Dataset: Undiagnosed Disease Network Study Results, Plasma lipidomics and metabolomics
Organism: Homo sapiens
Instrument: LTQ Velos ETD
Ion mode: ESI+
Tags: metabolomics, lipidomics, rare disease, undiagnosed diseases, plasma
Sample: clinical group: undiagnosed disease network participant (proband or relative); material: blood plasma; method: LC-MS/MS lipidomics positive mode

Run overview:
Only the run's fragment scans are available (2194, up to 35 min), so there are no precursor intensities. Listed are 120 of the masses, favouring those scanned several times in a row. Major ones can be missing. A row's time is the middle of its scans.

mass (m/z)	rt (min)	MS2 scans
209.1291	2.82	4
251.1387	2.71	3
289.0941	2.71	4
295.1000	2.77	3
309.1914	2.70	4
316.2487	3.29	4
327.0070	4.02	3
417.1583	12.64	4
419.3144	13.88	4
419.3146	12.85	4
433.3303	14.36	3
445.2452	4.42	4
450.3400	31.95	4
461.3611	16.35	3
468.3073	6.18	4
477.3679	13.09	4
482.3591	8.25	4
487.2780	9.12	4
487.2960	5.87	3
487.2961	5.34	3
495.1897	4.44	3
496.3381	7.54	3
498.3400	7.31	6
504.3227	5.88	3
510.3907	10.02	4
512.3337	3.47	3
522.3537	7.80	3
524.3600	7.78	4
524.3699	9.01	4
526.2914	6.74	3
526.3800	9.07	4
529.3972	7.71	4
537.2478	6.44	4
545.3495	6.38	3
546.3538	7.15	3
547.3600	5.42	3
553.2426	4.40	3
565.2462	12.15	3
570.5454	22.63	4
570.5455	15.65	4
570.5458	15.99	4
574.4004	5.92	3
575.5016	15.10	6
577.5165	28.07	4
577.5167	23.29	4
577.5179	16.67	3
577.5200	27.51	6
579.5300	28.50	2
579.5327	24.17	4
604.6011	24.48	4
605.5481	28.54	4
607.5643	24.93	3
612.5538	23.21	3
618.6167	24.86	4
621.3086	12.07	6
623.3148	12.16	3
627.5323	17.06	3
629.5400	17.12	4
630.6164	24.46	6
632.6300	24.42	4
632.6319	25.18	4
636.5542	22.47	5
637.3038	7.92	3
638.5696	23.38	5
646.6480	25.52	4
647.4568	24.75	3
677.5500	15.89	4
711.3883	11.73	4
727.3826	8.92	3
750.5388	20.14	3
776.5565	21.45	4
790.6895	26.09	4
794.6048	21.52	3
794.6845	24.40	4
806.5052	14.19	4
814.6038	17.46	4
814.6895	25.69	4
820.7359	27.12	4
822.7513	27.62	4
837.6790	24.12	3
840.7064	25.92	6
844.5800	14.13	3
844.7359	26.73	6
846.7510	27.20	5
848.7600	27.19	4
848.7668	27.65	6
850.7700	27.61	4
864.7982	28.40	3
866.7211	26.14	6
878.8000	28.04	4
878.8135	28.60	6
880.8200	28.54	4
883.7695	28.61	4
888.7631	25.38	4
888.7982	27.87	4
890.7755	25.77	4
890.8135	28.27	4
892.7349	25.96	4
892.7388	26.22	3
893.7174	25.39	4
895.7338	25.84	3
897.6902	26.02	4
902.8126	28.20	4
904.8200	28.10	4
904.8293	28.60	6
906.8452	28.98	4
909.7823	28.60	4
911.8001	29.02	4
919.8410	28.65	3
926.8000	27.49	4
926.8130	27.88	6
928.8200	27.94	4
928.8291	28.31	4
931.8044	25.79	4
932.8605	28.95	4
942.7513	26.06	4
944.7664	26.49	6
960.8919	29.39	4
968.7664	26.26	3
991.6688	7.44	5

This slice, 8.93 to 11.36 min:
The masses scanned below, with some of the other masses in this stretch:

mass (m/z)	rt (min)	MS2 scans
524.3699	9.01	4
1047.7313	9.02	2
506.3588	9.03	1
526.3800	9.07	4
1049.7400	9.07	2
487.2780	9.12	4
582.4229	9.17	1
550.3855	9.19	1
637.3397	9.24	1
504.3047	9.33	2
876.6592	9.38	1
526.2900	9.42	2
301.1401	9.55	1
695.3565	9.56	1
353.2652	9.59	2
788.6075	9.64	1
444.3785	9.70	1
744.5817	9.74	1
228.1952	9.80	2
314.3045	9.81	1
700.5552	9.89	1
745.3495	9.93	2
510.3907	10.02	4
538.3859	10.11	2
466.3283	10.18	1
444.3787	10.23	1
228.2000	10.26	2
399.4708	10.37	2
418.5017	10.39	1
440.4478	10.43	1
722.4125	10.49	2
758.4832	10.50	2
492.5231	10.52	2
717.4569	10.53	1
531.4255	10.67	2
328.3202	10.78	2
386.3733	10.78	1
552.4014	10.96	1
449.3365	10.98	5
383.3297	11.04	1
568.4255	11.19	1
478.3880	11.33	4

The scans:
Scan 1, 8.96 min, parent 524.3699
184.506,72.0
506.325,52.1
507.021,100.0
Ion formula C26H55NO7P+; adduct and structure open. This scan alone may not settle the call. Some main peaks are unassigned, so the spectrum may be mixed.

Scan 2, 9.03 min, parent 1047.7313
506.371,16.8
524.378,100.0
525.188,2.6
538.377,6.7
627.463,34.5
Tentative composition C52H109N2O14P2+. This scan alone may not settle the call. Some main peaks are unassigned, so the spectrum may be mixed.

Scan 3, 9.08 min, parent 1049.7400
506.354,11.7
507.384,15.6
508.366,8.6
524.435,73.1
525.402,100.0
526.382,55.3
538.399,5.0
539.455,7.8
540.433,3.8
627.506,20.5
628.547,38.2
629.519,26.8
Tentative composition C52H109N2O14P2+. What was isolated is the M+2 isotope of that ion.

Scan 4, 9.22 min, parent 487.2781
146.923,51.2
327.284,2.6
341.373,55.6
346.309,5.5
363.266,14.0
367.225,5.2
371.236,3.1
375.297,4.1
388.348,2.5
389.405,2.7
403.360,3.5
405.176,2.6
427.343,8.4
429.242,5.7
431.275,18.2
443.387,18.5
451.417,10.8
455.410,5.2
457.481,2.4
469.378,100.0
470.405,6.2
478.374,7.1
Tentative composition C23H45NaO7P+. This scan alone may not settle the call.

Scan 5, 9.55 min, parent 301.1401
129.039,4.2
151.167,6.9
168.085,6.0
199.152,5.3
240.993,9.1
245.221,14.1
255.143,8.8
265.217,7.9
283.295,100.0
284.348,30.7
Ion formula C16H22NaO4+; adduct and structure open. This ion alone may not settle the call.

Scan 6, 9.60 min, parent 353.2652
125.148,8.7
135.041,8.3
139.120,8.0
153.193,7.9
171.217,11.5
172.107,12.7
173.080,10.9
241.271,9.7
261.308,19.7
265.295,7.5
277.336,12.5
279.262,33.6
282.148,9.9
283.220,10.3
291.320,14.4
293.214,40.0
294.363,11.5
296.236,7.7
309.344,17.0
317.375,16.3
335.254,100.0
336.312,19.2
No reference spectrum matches. No formula scored well. Small ions: 172.107 C7H14N3O2+.

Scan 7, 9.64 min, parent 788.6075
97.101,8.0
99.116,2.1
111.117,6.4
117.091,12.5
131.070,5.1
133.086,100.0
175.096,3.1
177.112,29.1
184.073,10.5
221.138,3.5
Tentatively CCCCCCCCCCCCCCCCOCCOCCOCCOCCOCCOCCOCCOCCOCCOCCOCCOCCO or a related isomer (C40H82O13, [M+NH4]+). Class: Organooxygen compounds.
Peaks: 97.101 C7H13+; 111.117 C8H15+; 117.091 C6H13O2+; 131.070 C6H11O3+; 133.086 C6H13O3+; 177.112 C8H17O4+

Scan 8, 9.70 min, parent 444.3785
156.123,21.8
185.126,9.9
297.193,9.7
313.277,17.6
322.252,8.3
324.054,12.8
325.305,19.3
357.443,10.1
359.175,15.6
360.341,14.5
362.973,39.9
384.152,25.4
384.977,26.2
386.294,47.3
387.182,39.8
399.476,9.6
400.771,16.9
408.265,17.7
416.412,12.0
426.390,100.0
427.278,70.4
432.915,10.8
Reads as siloxane background ion. This scan alone may not settle the call.

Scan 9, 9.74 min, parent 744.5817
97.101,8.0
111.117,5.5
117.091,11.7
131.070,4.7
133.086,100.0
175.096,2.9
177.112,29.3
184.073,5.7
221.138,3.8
Tentatively CCCCCCCCCCCCCCCCOCCOCCOCCOCCOCCOCCOCCOCCOCCOCCOCCO or a related isomer (C38H78O12, [M+NH4]+). Class: Organooxygen compounds.
Peaks: 97.101 C7H13+; 111.117 C8H15+; 117.091 C6H13O2+; 131.070 C6H11O3+; 133.086 C6H13O3+; 177.112 C8H17O4+

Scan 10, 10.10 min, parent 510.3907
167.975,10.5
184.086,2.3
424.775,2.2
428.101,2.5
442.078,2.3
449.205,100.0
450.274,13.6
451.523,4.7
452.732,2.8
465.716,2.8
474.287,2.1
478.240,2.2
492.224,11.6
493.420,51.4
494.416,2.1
Tentative composition C26H57NO6P+. This scan alone may not settle the call. Some main peaks are unassigned, so the spectrum may be mixed.

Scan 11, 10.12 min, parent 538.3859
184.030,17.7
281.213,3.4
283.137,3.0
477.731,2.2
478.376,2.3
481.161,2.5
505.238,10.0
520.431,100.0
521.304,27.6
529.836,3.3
Ion formula C27H57NO7P+; adduct and structure open. This scan alone may not settle the call. Some main peaks are unassigned, so the spectrum may be mixed.

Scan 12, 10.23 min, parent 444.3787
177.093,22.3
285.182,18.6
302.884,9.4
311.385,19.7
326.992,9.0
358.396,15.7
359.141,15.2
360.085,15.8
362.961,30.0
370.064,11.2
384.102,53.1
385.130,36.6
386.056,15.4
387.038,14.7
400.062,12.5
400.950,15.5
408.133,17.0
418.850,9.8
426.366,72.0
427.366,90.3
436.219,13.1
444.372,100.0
Reads as siloxane background ion. This scan alone may not settle the call.

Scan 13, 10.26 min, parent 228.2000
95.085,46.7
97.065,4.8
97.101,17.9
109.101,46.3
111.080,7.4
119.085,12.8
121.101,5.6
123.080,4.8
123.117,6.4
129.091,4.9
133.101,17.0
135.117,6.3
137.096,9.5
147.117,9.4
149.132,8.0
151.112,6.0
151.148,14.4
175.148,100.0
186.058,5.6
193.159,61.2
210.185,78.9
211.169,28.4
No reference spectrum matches. No formula scored well.

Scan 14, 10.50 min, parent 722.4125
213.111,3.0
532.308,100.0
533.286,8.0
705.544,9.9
Tentatively Antioxidant TH-1790, Cc1cc(C(C)(C)C)c(O)c(C)c1Cn1c(=O)n(Cc2c(C)cc(C(C)(C)C)c(O)c2C)c(=O)n(Cc2c(C)cc(C(C)(C)C)c(O)c2C)c1=O (C42H57N3O6, [M+Na]+). Class: Benzene and substituted derivatives. This scan alone may not settle the call.
Possible structures for C42H57N3O6 [M+Na]+ (probability): Antioxidant TH-1790, Cc1cc(C(C)(C)C)c(O)c(C)c1Cn1c(=O)n(Cc2c(C)cc(C(C)(C)C)c(O)c2C)c(=O)n(Cc2c(C)cc(C(C)(C)C)c(O)c2C)c1=O (0.53); CCc1cc(Cn2c(=O)n(Cc3cc(CC)c(O)c(C(C)(C)C)c3)c(=O)n(Cc3cc(CC)c(O)c(C(C)(C)C)c3)c2=O)cc(C(C)(C)C)c1O (0.03); CC(C)c1cc(Cn2c(=O)n(Cc3cc(C(C)C)c(O)c(C(C)C)c3)c(=O)n(Cc3cc(C(C)C)c(O)c(C(C)C)c3)c2=O)cc(C(C)C)c1O (0.03); none of these (0.41)
Peaks: 533.286 C31H42NaO6+

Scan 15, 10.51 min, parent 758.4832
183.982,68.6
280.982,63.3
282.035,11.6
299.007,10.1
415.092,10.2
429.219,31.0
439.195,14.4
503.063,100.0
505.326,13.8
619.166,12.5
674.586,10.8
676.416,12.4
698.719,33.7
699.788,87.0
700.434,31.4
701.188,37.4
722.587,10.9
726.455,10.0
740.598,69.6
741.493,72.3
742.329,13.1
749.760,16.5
Tentative composition C44H64N5O6+. This ion alone may not settle the call.

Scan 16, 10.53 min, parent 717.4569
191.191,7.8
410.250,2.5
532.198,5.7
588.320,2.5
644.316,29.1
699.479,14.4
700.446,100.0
Appears at about the same time as scan 14, and together they fit one molecule, C42H57N3O6, as [M+Na]+ there and [M+NH4]+ here. The ion is then C42H61N4O6+.

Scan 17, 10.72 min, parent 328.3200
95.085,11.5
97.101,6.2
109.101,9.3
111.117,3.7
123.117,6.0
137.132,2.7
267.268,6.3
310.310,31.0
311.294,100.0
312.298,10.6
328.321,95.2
Likely NAE 18:0, CCCCCCCCCCCCCCCCCC(=O)NCCO or a close isomer (C20H41NO2, [M+H]+). Class: Organonitrogen compounds.
Peaks: 95.085 C7H11+; 97.101 C7H13+; 109.101 C8H13+; 123.117 C9H15+; 267.268 C18H35O+ (C2H7NO lost); 310.310 C20H40NO+ (H2O lost); 311.294 C20H39O2+ (NH3 lost); 328.321 precursor

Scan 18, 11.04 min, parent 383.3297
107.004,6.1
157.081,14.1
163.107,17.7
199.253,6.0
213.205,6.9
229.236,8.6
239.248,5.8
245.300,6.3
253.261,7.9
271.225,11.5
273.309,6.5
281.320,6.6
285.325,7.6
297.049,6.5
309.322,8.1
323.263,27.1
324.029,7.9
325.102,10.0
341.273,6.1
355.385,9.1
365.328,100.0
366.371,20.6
Tentative composition C27H43O+. This scan alone may not settle the call.

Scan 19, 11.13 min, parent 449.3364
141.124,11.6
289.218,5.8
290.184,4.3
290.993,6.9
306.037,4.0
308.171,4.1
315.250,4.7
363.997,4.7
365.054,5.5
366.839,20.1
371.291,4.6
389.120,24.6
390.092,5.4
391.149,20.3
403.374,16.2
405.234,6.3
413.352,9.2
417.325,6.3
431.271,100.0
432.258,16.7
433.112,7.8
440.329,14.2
Tentative composition C26H45N2O4+. This scan alone may not settle the call. Some main peaks are unassigned, so the spectrum may be mixed.

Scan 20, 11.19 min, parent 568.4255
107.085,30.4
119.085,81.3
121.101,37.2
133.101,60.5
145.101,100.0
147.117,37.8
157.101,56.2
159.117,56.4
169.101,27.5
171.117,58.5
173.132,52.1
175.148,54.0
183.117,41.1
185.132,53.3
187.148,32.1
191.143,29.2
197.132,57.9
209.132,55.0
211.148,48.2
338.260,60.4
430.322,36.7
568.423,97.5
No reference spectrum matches. Tentative formulas, best first: C36H59NO2P+, score 0.17. Small ions: 173.132 C13H17+, 171.117 C13H15+, 169.101 C13H13+, 159.117 C12H15+, 157.101 C12H13+, 147.117 C11H15+, 145.101 C11H13+, 133.101 C10H13+, 121.101 C9H13+, 119.085 C9H11+, 107.085 C8H11+.

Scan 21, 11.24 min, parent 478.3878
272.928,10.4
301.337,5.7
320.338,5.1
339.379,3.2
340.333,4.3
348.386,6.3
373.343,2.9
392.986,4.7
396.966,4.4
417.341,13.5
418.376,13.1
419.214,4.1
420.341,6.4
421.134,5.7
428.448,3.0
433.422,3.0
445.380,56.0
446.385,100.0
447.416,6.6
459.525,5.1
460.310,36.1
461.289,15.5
Tentative composition C29H52NO4+. This scan alone may not settle the call. Some main peaks are unassigned, so the spectrum may be mixed.

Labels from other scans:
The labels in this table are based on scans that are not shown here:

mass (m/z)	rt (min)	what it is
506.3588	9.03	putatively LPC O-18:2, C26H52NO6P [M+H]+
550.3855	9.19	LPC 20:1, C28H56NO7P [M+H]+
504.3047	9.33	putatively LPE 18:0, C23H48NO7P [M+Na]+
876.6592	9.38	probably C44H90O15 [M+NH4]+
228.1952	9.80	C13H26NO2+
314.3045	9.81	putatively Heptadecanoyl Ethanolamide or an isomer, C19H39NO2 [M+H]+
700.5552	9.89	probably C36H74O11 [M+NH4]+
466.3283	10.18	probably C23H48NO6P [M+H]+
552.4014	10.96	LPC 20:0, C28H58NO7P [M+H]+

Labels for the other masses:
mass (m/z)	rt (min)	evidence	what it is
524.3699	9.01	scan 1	probably C26H55NO7P+ (the spectrum may be mixed)
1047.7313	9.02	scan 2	tentatively C52H109N2O14P2+ (the spectrum may be mixed)
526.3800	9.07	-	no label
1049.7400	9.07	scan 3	perhaps an isotope peak of C52H109N2O14P2+
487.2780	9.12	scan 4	tentatively C23H45NaO7P+
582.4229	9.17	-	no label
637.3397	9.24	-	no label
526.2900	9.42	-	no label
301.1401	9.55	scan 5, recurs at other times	probably C16H22NaO4+ (perhaps background, or a peak's tail)
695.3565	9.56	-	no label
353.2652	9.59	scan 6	no label
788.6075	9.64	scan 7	tentatively CCCCCCCCCCCCCCCCOCCOCCOCCOCCOCCOCCOCCOCCOCCOCCOCCOCCO or an isomer, C40H82O13 [M+NH4]+, usually a lab contaminant
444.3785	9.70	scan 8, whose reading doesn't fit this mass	no label
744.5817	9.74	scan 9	tentatively CCCCCCCCCCCCCCCCOCCOCCOCCOCCOCCOCCOCCOCCOCCOCCOCCO or an isomer, C38H78O12 [M+NH4]+, usually a lab contaminant
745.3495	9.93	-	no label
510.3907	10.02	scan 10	tentatively C26H57NO6P+ (the spectrum may be mixed)
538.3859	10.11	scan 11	probably C27H57NO7P+ (the spectrum may be mixed)
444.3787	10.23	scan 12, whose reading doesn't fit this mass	no label
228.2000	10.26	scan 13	no label
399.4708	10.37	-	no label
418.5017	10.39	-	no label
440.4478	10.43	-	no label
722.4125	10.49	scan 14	tentatively Antioxidant TH-1790, C42H57N3O6 [M+Na]+, usually a lab contaminant
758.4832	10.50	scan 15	tentatively C44H64N5O6+
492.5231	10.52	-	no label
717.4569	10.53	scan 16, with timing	probably [M+NH4]+ of the molecule that gives 722.4125 (tentatively Antioxidant TH-1790), usually a lab contaminant
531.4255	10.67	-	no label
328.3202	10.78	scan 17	likely NAE 18:0 or an isomer, C20H41NO2 [M+H]+
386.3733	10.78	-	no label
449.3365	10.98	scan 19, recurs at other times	tentatively C26H45N2O4+ (the spectrum may be mixed) (perhaps background, or a peak's tail)
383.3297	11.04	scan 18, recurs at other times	tentatively C27H43O+ (perhaps background, or a peak's tail)
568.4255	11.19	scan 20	no label
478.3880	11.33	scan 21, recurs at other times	tentatively C29H52NO4+ (the spectrum may be mixed) (perhaps background, or a peak's tail)

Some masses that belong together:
- At 10.49 min, 2 masses probably come from one molecule, tentatively Antioxidant TH-1790 (C42H57N3O6), usually a lab contaminant: 722.4125 [M+Na]+ and 717.4569 [M+NH4]+.